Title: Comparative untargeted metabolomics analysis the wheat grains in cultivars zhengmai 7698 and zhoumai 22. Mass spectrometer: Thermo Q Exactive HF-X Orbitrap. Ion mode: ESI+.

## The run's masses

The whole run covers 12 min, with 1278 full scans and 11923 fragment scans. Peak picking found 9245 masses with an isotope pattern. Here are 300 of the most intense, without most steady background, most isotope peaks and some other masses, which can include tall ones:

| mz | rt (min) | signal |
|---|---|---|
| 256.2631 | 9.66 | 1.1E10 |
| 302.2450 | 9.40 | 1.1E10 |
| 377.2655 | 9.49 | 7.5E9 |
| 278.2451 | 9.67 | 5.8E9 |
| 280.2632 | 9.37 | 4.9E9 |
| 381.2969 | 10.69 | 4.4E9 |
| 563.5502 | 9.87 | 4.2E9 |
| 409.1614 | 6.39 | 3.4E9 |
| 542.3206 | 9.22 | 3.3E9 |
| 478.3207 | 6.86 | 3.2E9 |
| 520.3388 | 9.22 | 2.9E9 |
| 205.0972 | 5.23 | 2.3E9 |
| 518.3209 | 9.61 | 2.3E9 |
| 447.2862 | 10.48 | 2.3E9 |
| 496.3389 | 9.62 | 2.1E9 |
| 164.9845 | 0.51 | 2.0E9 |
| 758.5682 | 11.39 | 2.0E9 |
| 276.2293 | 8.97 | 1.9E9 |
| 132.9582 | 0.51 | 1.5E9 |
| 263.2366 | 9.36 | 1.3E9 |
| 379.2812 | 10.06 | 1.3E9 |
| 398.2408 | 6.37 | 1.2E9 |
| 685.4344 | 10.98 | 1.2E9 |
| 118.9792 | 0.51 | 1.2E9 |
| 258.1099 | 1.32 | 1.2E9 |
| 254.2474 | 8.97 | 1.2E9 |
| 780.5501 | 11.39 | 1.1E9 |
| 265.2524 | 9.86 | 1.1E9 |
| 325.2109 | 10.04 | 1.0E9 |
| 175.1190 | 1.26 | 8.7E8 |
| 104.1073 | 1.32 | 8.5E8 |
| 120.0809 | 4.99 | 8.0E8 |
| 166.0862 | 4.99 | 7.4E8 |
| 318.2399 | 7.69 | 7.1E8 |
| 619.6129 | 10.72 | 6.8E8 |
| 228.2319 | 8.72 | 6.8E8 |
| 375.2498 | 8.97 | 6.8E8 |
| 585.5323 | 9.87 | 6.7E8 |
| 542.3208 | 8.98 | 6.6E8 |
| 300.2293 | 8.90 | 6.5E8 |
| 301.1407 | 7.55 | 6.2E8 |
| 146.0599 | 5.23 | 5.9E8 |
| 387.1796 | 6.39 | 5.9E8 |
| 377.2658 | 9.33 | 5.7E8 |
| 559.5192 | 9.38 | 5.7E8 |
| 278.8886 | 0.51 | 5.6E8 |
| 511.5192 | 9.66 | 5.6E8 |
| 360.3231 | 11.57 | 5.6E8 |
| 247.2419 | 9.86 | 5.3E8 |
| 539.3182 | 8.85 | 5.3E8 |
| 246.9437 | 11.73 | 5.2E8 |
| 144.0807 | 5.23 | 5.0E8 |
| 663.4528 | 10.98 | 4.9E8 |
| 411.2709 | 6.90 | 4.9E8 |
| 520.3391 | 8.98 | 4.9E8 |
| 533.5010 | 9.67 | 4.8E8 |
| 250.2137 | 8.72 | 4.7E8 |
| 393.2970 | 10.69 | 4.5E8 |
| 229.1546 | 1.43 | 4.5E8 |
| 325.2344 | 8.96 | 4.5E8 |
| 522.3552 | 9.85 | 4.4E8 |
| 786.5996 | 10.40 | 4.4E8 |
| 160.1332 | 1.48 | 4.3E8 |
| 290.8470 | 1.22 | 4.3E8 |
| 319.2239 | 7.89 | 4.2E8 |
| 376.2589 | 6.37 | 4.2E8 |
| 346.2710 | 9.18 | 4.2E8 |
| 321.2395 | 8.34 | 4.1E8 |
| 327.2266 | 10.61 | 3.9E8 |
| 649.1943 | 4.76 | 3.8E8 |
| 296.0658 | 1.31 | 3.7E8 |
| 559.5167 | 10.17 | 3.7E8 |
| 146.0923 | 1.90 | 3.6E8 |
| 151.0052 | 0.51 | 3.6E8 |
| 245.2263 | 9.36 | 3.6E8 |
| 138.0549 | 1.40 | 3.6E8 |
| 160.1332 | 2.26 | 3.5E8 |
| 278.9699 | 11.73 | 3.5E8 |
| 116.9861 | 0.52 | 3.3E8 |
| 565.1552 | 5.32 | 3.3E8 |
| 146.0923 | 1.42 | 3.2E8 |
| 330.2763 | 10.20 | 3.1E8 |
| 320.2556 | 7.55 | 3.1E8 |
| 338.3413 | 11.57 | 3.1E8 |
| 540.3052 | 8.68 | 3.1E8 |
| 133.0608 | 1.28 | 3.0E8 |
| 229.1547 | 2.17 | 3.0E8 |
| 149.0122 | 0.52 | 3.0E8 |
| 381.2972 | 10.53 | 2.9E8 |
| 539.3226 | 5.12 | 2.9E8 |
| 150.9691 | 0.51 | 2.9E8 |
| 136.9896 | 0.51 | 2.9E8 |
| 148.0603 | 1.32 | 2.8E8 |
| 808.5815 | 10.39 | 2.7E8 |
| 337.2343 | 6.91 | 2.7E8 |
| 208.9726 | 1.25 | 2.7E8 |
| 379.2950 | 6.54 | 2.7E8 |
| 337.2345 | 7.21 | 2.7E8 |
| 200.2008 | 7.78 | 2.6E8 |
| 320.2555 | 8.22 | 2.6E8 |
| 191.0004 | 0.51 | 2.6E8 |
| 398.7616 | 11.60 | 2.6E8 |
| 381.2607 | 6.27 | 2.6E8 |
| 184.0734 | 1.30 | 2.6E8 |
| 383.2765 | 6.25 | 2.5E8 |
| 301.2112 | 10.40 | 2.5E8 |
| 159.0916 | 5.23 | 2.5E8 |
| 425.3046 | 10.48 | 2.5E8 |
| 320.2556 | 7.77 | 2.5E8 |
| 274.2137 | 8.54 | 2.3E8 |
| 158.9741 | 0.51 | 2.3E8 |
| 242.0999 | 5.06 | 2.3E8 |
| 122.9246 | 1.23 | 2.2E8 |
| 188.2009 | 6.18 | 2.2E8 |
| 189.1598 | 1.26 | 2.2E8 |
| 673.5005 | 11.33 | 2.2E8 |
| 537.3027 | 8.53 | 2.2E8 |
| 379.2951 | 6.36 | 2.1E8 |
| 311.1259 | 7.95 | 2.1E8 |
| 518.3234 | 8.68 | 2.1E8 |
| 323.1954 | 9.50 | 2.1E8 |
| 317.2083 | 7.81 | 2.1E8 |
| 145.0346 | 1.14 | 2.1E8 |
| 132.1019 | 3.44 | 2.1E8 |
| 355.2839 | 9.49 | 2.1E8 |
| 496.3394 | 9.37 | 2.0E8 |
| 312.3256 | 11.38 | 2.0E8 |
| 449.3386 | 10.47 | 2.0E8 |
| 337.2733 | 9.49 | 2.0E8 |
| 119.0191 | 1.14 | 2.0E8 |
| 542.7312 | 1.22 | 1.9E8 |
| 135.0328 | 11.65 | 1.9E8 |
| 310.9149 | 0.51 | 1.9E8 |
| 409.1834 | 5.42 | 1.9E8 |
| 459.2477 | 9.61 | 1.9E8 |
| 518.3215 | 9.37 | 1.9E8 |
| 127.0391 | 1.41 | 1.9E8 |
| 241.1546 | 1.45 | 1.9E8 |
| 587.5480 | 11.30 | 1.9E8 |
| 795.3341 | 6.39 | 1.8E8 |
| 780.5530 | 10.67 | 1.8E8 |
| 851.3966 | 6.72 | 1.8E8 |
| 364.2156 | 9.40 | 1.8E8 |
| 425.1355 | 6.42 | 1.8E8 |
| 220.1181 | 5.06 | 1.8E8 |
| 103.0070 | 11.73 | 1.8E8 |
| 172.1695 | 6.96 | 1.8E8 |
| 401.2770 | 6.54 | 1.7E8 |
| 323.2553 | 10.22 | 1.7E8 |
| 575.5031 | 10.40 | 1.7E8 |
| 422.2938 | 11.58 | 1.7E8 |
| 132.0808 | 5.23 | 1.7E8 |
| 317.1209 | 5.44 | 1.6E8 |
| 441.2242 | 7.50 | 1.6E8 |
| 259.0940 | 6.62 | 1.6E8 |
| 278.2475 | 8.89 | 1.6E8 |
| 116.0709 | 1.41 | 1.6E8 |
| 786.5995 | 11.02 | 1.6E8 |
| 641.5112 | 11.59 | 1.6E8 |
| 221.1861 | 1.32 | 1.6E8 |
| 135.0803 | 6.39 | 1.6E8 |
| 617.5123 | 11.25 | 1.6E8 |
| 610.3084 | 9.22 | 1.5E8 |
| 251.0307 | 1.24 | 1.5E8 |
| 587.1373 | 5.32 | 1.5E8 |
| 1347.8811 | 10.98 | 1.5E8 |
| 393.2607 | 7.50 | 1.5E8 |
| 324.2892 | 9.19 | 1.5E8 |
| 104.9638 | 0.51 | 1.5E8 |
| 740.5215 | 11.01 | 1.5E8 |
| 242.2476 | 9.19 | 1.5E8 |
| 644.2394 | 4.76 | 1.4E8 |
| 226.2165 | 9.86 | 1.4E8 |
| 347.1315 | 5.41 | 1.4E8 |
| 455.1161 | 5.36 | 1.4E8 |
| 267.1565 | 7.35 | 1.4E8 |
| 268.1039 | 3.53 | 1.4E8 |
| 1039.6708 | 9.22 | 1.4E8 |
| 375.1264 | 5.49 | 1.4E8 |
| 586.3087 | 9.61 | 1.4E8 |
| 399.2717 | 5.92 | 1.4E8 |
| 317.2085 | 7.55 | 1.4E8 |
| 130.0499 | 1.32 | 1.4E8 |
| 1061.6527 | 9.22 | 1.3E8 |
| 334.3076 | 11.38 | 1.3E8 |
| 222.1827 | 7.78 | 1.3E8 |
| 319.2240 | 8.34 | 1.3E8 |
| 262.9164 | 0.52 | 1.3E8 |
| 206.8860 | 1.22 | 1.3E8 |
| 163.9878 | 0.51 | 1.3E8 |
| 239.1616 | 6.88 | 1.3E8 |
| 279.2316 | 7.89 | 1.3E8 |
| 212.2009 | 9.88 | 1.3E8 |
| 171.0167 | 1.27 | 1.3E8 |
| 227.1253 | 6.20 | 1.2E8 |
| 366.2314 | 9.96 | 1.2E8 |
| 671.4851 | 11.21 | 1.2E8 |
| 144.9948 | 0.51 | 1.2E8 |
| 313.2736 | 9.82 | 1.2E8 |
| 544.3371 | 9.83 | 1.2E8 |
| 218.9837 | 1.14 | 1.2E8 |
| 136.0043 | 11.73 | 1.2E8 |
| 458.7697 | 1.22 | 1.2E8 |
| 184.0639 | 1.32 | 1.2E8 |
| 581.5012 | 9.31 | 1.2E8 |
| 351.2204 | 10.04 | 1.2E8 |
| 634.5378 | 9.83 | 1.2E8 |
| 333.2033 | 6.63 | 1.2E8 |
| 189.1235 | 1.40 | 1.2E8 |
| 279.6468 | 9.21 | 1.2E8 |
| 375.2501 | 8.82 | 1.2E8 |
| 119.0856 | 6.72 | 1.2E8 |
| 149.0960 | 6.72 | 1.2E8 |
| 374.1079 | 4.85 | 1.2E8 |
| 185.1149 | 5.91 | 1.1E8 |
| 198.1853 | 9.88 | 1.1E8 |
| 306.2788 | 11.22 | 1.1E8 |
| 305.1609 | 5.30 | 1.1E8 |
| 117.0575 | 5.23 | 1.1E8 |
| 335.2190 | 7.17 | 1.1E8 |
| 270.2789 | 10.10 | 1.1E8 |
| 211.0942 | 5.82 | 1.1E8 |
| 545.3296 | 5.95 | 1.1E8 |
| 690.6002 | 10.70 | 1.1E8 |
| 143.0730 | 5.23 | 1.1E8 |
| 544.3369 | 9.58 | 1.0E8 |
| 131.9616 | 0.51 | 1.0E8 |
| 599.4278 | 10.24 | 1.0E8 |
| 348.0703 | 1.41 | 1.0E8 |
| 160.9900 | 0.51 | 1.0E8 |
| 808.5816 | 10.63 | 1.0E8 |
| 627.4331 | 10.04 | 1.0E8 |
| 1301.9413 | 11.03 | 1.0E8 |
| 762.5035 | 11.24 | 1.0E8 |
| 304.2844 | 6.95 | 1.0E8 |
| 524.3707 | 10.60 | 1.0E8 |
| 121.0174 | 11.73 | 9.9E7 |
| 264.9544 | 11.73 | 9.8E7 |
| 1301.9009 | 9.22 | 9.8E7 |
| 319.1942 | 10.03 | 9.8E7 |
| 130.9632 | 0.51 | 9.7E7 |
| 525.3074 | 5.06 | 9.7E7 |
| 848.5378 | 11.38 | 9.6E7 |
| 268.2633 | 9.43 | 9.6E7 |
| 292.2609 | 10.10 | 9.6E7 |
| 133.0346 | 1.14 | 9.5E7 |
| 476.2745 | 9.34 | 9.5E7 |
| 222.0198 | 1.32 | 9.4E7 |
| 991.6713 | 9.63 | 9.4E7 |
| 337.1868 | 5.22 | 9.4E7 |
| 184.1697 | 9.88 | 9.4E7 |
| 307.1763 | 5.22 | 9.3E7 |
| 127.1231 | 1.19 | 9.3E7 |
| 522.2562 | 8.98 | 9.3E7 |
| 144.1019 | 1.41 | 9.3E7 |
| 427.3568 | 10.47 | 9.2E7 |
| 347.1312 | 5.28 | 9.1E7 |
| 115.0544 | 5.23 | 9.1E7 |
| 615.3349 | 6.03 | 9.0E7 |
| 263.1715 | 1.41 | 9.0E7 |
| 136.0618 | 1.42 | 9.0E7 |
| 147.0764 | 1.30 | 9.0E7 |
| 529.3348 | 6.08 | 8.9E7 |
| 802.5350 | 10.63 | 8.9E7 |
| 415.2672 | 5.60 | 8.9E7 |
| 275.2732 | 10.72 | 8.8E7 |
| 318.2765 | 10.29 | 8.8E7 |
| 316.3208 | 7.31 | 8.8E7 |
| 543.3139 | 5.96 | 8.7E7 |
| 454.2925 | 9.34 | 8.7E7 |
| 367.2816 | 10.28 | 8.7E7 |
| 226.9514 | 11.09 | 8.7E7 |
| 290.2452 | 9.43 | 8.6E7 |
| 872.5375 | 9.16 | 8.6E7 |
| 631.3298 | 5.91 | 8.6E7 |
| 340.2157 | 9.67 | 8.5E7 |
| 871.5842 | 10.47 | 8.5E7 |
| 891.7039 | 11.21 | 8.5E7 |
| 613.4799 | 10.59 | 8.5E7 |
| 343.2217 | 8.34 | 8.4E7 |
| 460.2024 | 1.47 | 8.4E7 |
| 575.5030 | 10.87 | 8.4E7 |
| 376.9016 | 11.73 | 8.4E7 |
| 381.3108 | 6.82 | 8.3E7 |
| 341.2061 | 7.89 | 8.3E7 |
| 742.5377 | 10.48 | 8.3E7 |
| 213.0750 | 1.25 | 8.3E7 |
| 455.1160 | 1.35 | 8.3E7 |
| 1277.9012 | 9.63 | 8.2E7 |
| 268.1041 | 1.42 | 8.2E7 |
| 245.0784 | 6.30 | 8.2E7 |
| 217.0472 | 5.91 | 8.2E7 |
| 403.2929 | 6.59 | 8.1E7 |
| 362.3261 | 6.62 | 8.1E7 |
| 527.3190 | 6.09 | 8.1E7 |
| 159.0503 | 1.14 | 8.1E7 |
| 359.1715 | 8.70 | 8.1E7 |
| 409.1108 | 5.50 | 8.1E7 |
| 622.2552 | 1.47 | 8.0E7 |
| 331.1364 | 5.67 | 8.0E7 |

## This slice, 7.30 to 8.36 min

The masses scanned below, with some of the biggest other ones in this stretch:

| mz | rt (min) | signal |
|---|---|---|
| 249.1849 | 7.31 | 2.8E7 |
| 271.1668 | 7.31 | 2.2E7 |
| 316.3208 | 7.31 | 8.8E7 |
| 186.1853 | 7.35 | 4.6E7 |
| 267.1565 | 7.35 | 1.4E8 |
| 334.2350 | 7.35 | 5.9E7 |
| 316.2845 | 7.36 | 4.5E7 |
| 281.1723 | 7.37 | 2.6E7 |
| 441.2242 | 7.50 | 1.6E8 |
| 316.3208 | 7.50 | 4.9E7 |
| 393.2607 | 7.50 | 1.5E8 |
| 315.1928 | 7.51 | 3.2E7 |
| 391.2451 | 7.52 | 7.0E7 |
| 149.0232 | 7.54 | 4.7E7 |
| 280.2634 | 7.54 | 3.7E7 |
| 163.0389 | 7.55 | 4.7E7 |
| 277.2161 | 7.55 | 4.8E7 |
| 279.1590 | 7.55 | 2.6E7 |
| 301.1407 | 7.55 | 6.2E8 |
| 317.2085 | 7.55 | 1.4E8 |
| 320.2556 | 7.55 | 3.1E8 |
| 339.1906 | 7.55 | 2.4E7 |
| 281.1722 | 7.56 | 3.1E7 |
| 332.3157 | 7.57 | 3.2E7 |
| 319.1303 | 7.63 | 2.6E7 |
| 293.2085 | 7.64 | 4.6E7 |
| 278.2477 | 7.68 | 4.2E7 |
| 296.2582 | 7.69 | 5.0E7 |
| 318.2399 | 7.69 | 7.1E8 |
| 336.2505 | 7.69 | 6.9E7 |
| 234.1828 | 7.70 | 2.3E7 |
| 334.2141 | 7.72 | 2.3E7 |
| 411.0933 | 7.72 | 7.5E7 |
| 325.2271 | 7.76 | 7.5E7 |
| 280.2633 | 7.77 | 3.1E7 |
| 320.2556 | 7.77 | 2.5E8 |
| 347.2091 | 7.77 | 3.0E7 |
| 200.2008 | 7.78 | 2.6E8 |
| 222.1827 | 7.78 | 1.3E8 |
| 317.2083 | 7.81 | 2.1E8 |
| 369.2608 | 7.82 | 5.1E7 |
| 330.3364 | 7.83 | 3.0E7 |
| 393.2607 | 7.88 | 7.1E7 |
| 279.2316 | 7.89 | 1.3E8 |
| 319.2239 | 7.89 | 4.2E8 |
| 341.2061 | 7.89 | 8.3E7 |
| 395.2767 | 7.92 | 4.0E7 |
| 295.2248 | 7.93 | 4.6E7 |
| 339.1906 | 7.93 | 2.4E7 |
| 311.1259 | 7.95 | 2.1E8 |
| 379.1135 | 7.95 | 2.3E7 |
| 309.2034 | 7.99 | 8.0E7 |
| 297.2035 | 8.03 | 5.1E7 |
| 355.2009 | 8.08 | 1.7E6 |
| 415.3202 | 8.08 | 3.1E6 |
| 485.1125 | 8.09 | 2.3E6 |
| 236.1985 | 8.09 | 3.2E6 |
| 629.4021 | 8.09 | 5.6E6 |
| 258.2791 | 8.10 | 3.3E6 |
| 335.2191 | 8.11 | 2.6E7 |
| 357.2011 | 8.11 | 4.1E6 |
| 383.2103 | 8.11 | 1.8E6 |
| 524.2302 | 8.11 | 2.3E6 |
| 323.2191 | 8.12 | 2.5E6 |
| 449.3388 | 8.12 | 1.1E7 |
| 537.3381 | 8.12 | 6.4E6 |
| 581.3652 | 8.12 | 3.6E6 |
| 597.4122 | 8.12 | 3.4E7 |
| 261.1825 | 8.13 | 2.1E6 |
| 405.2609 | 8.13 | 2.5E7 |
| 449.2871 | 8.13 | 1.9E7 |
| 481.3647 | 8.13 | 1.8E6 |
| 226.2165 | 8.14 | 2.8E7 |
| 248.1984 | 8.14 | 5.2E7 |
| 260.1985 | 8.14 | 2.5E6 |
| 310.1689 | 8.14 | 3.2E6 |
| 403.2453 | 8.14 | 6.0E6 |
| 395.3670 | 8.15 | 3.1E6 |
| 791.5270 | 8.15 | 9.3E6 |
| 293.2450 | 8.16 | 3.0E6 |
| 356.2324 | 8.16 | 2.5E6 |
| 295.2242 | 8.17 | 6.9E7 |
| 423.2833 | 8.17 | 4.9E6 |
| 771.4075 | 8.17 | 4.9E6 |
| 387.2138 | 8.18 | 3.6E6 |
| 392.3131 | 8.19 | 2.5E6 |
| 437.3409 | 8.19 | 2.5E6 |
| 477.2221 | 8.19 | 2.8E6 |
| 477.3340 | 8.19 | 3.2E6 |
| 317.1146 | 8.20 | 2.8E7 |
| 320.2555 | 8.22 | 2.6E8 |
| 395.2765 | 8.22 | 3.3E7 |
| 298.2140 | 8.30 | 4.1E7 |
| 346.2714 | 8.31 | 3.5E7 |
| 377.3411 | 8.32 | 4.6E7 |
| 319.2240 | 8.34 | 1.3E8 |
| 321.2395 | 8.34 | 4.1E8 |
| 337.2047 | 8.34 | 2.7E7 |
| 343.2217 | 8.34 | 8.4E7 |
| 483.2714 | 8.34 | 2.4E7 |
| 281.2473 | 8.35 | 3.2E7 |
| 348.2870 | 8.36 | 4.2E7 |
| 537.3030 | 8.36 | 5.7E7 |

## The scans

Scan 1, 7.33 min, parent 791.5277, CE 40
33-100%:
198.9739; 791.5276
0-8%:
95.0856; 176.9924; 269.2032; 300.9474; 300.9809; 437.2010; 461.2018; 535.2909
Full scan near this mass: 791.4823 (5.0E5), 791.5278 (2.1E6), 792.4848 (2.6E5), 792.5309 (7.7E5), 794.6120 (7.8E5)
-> Small ions: 95.0856 C7H11+.

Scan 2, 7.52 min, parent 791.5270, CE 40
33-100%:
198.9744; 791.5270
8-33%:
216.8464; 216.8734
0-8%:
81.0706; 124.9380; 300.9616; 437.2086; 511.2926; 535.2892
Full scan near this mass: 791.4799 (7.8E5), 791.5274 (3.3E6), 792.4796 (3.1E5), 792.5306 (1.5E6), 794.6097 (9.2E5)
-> Small ions: 81.0706 C6H9+.

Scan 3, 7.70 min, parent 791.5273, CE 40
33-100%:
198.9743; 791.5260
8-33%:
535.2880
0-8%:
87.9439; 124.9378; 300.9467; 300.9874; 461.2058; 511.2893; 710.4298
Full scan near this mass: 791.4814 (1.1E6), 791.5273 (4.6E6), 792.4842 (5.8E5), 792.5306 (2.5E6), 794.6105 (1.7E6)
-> No annotation.

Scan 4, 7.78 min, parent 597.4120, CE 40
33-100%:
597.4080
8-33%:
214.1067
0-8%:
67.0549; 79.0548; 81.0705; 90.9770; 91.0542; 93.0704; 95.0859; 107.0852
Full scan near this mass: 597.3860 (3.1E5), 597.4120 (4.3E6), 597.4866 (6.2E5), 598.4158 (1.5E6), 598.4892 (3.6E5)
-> Small ions: 107.0852 C8H11+, 95.0859 C7H11+, 93.0704 C7H9+, 91.0542 C7H7+, 81.0705 C6H9+, 79.0548 C6H7+, 67.0549 C5H7+.

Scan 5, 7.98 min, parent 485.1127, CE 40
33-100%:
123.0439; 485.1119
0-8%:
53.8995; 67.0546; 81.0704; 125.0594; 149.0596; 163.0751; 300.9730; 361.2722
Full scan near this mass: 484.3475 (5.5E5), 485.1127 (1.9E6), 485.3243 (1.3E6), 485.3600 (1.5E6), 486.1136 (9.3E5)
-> Small ions: 81.0704 C6H9+, 67.0546 C5H7+. Tentative formulas, best first: C30H17N2O5+ 0.16. The spectrum may be mixed.

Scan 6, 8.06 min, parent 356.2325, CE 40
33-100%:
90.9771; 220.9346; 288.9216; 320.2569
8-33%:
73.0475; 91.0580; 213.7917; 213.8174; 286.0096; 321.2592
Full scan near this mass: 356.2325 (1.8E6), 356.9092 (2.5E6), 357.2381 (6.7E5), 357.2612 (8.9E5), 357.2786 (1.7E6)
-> Mass differences fit HCl to 320.2569. The spectrum may be mixed.

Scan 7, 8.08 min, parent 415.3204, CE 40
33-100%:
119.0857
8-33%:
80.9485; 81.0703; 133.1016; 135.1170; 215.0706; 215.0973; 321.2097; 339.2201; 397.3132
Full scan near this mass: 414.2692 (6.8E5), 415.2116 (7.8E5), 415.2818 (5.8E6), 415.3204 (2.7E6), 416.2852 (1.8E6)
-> Likely formula C27H42O3 ([M+H]+, ion C27H43O3+). Likely class: Steroids and steroid derivatives. The spectrum may be mixed.
Peaks: 81.0703 C6H9+; 119.0857 C9H11+; 133.1016 C10H13+; 135.1170 C10H15+
Candidates for C27H42O3 [M+H]+, with the chance of each: CC(CCC(O)C(C)(C)O)C1CCC2C3C(=O)C=C4C=CCCC4(C)C3CCC12C: 5%; CC(C)C(=O)CCC(C)C1CCC2C3C(=O)C=C4CC(O)CCC4(C)C3CCC12C: 4%; 3beta-hydroxycholest-5-en-7-one-26-al, CC(C=O)CCCC(C)C1CCC2C3C(=O)C=C4CC(O)CCC4(C)C3CCC12C: 3%; not listed: 88%

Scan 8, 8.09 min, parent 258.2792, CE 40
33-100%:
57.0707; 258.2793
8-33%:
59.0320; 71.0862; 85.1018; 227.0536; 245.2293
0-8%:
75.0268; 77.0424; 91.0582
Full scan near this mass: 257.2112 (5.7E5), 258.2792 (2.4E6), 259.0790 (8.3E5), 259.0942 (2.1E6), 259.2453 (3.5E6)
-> The ion is C16H36NO+.

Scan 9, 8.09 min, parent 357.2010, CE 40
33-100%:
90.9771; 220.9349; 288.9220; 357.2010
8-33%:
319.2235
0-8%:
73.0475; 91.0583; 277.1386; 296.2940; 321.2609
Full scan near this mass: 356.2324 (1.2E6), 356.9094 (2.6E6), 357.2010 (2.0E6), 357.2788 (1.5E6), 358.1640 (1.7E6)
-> Unknown. The spectrum may be mixed.

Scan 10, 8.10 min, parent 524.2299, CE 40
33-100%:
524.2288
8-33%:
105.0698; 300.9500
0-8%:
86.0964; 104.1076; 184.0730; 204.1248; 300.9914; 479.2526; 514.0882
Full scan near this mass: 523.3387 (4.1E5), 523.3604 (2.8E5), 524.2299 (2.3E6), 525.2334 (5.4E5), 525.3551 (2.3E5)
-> Small ions: 105.0698 C8H9+, 104.1076 C5H14NO+, 86.0964 C5H12N+.

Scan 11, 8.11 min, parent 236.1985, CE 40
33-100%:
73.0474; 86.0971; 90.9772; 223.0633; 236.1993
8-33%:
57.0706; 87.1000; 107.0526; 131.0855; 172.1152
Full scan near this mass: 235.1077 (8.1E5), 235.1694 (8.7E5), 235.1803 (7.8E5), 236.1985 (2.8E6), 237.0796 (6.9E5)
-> The ion is C13H27NNaO+. This ion alone may not settle the call.

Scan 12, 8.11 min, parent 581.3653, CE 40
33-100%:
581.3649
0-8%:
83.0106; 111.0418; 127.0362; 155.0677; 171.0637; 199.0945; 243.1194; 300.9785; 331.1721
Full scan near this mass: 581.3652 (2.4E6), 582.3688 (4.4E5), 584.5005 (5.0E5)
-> Tentatively Anapoe-X-114, CC(C)(C)CC(C)(C)c1ccc(OCCOCCOCCOCCOCCOCCOCCOCCO)cc1 (C30H54O9, [M+Na]+). Likely class: Benzene and substituted derivatives.
Peaks: 83.0106 C2H4NaO2+; 111.0418 C4H8NaO2+; 127.0362 C4H8NaO3+; 155.0677 C6H12NaO3+; 171.0637 C6H12NaO4+; 199.0945 C8H16NaO4+; 331.1721 C14H28NaO7+; 581.3649 precursor
Candidates for C30H54O9 [M+Na]+, with the chance of each: Anapoe-X-114, CC(C)(C)CC(C)(C)c1ccc(OCCOCCOCCOCCOCCOCCOCCOCCO)cc1: 62%; CCCCCCCCc1ccc(OCCOCCOCCOCCOCCOCCOCCOCCO)cc1: 5%; not listed: 33%

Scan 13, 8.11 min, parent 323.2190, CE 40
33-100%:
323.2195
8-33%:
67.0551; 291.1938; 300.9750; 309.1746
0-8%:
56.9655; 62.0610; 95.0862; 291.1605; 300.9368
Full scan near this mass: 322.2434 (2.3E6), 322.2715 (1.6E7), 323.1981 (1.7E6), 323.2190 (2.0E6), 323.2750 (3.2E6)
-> The ion is C17H32NaO4+. This ion alone may not settle the call. The spectrum may be mixed.

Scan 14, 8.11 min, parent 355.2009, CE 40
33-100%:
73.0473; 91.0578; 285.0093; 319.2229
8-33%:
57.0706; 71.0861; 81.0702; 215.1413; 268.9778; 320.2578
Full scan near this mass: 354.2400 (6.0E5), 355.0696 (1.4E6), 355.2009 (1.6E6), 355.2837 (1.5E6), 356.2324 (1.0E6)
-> Small ions: 81.0702 C6H9+, 71.0861 C5H11+, 57.0706 C4H9+. The spectrum may be mixed.

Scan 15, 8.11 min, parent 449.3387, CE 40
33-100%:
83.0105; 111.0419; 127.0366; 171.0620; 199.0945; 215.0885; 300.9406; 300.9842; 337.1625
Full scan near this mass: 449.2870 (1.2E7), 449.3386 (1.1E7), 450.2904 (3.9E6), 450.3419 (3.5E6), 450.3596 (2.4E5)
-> The ion is C29H46NaO2+. This ion alone may not settle the call. The spectrum may be mixed.

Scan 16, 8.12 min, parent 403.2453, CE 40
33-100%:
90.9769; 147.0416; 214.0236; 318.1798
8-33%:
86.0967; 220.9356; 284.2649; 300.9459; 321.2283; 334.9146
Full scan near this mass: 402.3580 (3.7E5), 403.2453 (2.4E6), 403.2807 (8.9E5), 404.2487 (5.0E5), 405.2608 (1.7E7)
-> Small ions: 86.0967 C5H12N+.

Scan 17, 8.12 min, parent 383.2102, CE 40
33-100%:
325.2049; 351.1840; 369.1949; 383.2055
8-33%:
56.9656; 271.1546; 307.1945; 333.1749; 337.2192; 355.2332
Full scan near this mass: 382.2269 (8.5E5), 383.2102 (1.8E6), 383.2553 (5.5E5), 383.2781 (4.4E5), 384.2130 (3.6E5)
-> Mass differences fit CH4O to 351.1840. Tentative formulas, best first: C17H35O7S+ 0.13.

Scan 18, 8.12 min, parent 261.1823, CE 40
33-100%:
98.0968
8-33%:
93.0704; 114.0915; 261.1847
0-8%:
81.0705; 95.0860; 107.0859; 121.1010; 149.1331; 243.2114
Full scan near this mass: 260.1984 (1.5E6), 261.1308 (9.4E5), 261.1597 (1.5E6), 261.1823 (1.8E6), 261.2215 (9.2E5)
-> Small ions: 149.1331 C11H17+, 121.1010 C9H13+, 114.0915 C6H12NO+, 107.0859 C8H11+, 98.0968 C6H12N+, 95.0860 C7H11+, 93.0704 C7H9+, 81.0705 C6H9+. The spectrum may be mixed.

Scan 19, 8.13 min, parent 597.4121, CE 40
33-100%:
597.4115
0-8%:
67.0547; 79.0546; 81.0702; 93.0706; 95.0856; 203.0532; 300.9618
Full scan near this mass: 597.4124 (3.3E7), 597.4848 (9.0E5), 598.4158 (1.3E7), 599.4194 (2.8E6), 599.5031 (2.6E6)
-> The ion is C35H58NaO6+. This scan alone may not settle the call.
Peaks: 67.0547 C5H7+; 79.0546 C6H7+; 81.0702 C6H9+; 93.0706 C7H9+; 95.0856 C7H11+; 203.0532 C6H12NaO6+; 597.4115 precursor

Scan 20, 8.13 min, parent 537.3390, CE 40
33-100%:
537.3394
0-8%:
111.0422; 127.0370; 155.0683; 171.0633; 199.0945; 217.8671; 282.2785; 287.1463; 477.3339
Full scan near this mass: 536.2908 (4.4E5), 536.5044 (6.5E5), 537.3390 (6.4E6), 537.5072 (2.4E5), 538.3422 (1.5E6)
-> Likely formula C28H50O8 ([M+Na]+, ion C28H50NaO8+).
Peaks: 111.0422 C4H8NaO2+; 127.0370 C4H8NaO3+; 155.0683 C6H12NaO3+; 171.0633 C6H12NaO4+; 199.0945 C8H16NaO4+; 287.1463 C12H24NaO6+; 537.3394 precursor
Candidates for C28H50O8 [M+Na]+, with the chance of each: CC(C)(C)CC(C)(C)c1ccc(OCCOCCOCCOCCOCCOCCOCCO)cc1: 49%; CCCCCC(C)(C)c1ccc(OCCOCCOCCOCCOCCOCCOCCO)cc1: 5%; not listed: 46%

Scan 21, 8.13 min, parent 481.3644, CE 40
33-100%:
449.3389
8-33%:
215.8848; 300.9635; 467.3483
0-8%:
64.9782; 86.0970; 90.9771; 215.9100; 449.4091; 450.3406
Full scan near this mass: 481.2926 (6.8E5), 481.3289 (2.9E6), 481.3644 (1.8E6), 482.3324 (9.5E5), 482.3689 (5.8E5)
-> Mass differences fit CH4O to 449.3389. Tentative formulas, best first: C27H49N2O5+ 0.14. The spectrum may be mixed.

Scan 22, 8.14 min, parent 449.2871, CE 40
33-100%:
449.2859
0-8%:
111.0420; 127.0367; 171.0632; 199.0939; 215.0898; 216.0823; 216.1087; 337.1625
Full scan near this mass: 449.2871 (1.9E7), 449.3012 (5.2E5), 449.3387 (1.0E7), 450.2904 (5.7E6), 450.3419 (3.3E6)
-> Tentatively CC(C)(C)CC(C)(C)c1ccc(OCCOCCOCCOCCOCCO)cc1 (C24H42O6, [M+Na]+).
Peaks: 111.0420 C4H8NaO2+; 127.0367 C4H8NaO3+; 171.0632 C6H12NaO4+; 199.0939 C8H16NaO4+; 215.0898 C8H16NaO5+; 337.1625 C16H26NaO6+ (C8H16 lost); 449.2859 precursor
Candidates for C24H42O6 [M+Na]+, with the chance of each: CC(C)(C)CC(C)(C)c1ccc(OCCOCCOCCOCCOCCO)cc1: 62%; CCCCCC(C)(C)c1ccc(OCCOCCOCCOCCOCCO)cc1: 5%; CCOCCOCCOCC(OCCO)Oc1ccc(C(C)(C)CC(C)(C)C)cc1: 4%; not listed: 29%

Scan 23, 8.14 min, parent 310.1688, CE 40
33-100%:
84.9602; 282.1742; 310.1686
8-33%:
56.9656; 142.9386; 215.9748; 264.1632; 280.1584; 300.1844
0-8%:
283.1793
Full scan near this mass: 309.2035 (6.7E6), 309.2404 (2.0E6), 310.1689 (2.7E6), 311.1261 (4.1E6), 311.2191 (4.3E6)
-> Mass differences fit CO to 282.1742, CH2O to 280.1584, CH2O2 to 264.1632.

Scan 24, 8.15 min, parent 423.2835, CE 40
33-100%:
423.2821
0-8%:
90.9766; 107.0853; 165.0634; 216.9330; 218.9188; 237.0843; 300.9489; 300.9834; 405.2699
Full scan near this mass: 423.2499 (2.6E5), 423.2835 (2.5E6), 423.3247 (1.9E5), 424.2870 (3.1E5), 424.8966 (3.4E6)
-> Small ions: 107.0853 C8H11+.

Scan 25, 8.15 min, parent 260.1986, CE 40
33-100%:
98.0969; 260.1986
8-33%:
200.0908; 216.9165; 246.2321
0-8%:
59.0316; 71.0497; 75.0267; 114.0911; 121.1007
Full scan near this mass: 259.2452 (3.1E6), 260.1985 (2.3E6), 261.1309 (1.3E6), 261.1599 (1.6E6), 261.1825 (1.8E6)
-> Small ions: 121.1007 C9H13+, 98.0969 C6H12N+, 71.0497 C4H7O+. Tentative formulas, best first: C15H27NNaO+ 0.09.

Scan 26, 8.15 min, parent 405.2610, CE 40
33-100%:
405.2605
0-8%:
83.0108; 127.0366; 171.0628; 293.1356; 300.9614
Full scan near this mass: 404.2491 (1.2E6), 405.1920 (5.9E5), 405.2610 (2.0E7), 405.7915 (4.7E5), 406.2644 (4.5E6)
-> Tentative composition C22H38NaO5+.
Peaks: 83.0108 C2H4NaO2+; 127.0366 C4H8NaO3+; 171.0628 C6H12NaO4+; 293.1356 C14H22NaO5+ (C8H16 lost); 405.2605 precursor

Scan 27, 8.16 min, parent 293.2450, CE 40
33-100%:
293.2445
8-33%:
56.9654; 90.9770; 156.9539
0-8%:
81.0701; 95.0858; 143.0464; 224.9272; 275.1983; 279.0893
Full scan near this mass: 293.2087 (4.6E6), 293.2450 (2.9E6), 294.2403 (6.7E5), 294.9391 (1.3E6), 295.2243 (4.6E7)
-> Small ions: 81.0701 C6H9+. The spectrum may be mixed.

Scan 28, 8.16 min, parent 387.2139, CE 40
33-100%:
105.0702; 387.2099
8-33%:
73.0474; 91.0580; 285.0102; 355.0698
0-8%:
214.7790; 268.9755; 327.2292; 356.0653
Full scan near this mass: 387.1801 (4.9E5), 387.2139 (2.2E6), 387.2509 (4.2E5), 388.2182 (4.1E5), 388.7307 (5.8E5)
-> Reads as metal adduct ion.

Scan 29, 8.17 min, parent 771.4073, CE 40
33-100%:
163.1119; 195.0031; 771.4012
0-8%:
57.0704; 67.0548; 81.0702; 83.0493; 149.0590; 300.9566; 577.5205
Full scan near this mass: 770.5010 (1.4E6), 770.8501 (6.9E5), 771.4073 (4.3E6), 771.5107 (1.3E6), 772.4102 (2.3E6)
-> Small ions: 83.0493 C5H7O+, 81.0702 C6H9+, 67.0548 C5H7+, 57.0704 C4H9+.

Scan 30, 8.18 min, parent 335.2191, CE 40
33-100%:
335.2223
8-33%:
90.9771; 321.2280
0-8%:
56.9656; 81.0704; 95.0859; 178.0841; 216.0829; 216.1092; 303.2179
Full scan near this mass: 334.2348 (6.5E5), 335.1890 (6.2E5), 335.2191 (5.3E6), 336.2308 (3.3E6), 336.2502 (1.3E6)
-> Small ions: 95.0859 C7H11+, 81.0704 C6H9+.

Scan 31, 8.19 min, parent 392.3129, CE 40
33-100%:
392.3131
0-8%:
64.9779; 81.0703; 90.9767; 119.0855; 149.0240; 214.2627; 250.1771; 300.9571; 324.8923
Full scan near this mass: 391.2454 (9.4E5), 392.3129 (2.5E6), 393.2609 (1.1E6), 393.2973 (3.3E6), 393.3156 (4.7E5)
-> Small ions: 119.0855 C9H11+, 81.0703 C6H9+.

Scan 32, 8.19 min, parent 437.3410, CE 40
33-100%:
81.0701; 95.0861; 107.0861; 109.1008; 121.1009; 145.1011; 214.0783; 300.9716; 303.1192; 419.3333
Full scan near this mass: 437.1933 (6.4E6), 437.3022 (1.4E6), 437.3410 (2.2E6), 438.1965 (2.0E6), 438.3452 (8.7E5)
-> The ion is C30H45O2+. The spectrum may be mixed.
Peaks: 81.0701 C6H9+; 95.0861 C7H11+; 107.0861 C8H11+; 109.1008 C8H13+; 121.1009 C9H13+; 145.1011 C11H13+; 419.3333 C30H43O+ (H2O lost)

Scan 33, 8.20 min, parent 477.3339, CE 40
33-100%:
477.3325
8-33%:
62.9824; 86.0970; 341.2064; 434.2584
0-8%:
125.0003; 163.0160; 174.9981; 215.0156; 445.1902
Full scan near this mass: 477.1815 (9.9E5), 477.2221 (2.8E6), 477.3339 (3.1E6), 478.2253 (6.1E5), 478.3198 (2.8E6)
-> Small ions: 86.0970 C5H12N+. The spectrum may be mixed.

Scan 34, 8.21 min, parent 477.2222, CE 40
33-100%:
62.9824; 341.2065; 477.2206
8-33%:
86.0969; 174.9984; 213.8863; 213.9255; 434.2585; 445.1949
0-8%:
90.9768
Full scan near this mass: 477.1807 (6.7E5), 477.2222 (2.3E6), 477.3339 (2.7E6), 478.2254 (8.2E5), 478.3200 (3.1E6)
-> Small ions: 86.0969 C5H12N+. The spectrum may be mixed.

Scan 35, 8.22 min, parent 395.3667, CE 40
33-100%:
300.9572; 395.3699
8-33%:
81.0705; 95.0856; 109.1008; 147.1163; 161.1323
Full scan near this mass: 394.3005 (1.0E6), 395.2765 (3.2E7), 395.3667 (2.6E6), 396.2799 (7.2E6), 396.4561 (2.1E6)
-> The ion is C29H47+. Likely class: Steroids and steroid derivatives. The spectrum may be mixed.
Peaks: 81.0705 C6H9+; 95.0856 C7H11+; 109.1008 C8H13+; 147.1163 C11H15+; 161.1323 C12H17+; 395.3699 precursor

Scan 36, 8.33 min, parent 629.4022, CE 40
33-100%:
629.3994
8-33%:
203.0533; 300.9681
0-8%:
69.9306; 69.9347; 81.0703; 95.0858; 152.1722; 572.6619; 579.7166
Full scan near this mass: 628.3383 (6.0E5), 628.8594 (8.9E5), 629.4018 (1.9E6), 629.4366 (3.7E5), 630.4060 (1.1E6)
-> Small ions: 95.0858 C7H11+, 81.0703 C6H9+.

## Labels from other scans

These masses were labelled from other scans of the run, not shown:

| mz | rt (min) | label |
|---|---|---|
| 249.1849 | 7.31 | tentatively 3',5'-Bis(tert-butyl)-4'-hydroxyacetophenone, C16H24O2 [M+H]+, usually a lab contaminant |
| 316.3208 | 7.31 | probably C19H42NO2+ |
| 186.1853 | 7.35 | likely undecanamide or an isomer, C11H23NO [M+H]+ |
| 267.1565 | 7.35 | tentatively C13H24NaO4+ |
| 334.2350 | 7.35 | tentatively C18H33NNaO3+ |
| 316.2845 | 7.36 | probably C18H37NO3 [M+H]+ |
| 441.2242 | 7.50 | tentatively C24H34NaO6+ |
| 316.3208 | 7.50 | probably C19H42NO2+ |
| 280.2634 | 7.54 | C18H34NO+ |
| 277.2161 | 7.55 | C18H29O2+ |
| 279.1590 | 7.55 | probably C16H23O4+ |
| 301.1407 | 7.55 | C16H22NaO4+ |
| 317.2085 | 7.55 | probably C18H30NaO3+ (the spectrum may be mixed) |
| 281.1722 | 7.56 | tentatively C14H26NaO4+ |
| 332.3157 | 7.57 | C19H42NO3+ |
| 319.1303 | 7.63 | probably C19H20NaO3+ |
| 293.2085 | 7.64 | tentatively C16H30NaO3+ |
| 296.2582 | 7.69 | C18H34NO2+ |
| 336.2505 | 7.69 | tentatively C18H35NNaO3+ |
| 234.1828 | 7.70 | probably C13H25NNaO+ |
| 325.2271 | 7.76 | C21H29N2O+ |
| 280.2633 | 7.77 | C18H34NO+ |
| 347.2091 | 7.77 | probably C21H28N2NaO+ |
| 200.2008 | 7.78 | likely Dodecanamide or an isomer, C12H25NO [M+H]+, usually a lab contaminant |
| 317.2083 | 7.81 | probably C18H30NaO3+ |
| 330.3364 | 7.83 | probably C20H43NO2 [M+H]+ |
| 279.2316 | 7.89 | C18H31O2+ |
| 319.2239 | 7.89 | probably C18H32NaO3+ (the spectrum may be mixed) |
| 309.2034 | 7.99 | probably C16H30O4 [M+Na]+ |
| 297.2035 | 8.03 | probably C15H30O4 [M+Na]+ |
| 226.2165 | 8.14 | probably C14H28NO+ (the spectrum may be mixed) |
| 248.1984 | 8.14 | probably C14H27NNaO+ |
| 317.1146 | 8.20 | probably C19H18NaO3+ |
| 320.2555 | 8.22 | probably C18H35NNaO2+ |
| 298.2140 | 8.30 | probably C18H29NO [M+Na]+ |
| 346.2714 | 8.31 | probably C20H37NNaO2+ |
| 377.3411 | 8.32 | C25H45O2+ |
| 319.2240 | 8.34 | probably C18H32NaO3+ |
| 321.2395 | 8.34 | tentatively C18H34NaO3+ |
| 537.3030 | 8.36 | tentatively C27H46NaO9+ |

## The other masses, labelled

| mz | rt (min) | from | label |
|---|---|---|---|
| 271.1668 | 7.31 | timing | probably [M+Na]+ of the molecule that gives 249.1849 (tentatively 3',5'-Bis(tert-butyl)-4'-hydroxyacetophenone), usually a lab contaminant |
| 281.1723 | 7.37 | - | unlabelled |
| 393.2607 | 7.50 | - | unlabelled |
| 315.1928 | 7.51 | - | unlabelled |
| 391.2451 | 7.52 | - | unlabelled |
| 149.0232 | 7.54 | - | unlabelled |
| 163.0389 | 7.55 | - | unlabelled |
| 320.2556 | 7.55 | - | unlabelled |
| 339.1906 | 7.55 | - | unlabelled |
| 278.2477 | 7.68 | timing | probably [M+H-H2O]+ of the molecule that gives 296.2582 (C18H33NO2) |
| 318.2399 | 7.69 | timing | probably [M+Na]+ of the molecule that gives 296.2582 (C18H33NO2) |
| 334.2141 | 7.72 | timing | probably [M+K]+ of the molecule that gives 296.2582 (C18H33NO2) |
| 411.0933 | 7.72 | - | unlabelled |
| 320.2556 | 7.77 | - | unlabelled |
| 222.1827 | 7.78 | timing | probably [M+Na]+ of the molecule that gives 200.2008 (likely Dodecanamide or an isomer), usually a lab contaminant |
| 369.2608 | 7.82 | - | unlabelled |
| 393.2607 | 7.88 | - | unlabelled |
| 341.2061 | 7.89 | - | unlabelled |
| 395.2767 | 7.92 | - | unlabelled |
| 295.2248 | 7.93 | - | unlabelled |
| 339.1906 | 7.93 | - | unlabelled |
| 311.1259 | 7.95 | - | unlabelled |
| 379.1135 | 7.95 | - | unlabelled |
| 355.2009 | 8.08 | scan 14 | unlabelled |
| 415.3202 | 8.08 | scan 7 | probably C27H42O3 [M+H]+ (the spectrum may be mixed) |
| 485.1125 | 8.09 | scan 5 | unlabelled |
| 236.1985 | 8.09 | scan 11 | probably C13H27NNaO+ |
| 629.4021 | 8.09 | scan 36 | unlabelled |
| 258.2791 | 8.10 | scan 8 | probably C16H36NO+ |
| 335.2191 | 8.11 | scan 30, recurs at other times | unlabelled (perhaps background, or a peak's tail) |
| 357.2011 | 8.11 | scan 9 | unlabelled |
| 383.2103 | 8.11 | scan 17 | unlabelled |
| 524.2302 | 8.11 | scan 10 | unlabelled |
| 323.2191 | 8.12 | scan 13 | probably C17H32NaO4+ (the spectrum may be mixed) |
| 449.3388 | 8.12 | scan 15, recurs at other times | probably C29H46NaO2+ (the spectrum may be mixed) (perhaps background, or a peak's tail) |
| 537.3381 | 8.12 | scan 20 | probably C28H50O8 [M+Na]+ |
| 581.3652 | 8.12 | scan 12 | tentatively Anapoe-X-114, C30H54O9 [M+Na]+, usually a lab contaminant |
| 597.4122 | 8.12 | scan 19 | probably C35H58NaO6+ |
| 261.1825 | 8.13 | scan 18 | unlabelled |
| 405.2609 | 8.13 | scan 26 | tentatively C22H38NaO5+ |
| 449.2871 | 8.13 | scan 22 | tentatively CC(C)(C)CC(C)(C)c1ccc(OCCOCCOCCOCCOCCO)cc1, C24H42O6 [M+Na]+, usually a lab contaminant |
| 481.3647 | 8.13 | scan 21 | unlabelled |
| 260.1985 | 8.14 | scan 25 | unlabelled |
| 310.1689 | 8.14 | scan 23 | unlabelled |
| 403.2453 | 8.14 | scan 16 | unlabelled |
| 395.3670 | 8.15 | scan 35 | C29H47+ (the spectrum may be mixed) |
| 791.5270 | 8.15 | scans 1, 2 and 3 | unlabelled |
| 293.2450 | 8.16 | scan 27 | unlabelled |
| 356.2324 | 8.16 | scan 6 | unlabelled |
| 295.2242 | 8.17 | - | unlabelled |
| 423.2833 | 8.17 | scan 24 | unlabelled |
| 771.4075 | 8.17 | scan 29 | unlabelled |
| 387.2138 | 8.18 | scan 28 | probably a metal adduct ion |
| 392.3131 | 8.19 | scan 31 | unlabelled |
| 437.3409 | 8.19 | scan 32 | C30H45O2+ (the spectrum may be mixed) |
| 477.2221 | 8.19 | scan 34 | unlabelled |
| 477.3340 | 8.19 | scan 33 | unlabelled |
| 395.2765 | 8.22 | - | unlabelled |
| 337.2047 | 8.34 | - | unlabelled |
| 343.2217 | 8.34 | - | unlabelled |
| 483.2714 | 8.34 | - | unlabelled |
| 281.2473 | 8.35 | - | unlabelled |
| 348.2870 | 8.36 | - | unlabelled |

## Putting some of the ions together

- At 7.31 min, 2 masses probably come from one molecule, tentatively 3',5'-Bis(tert-butyl)-4'-hydroxyacetophenone (C16H24O2), usually a lab contaminant: 249.1849 [M+H]+ and 271.1668 [M+Na]+.
- At 7.69 min, 4 masses probably come from one molecule, C18H33NO2: 296.2582 [M+H]+, 318.2399 [M+Na]+, 334.2141 [M+K]+ and 278.2477 [M+H-H2O]+.
- At 7.78 min, 2 masses probably come from one molecule, likely Dodecanamide or an isomer (C12H25NO), usually a lab contaminant: 200.2008 [M+H]+ and 222.1827 [M+Na]+.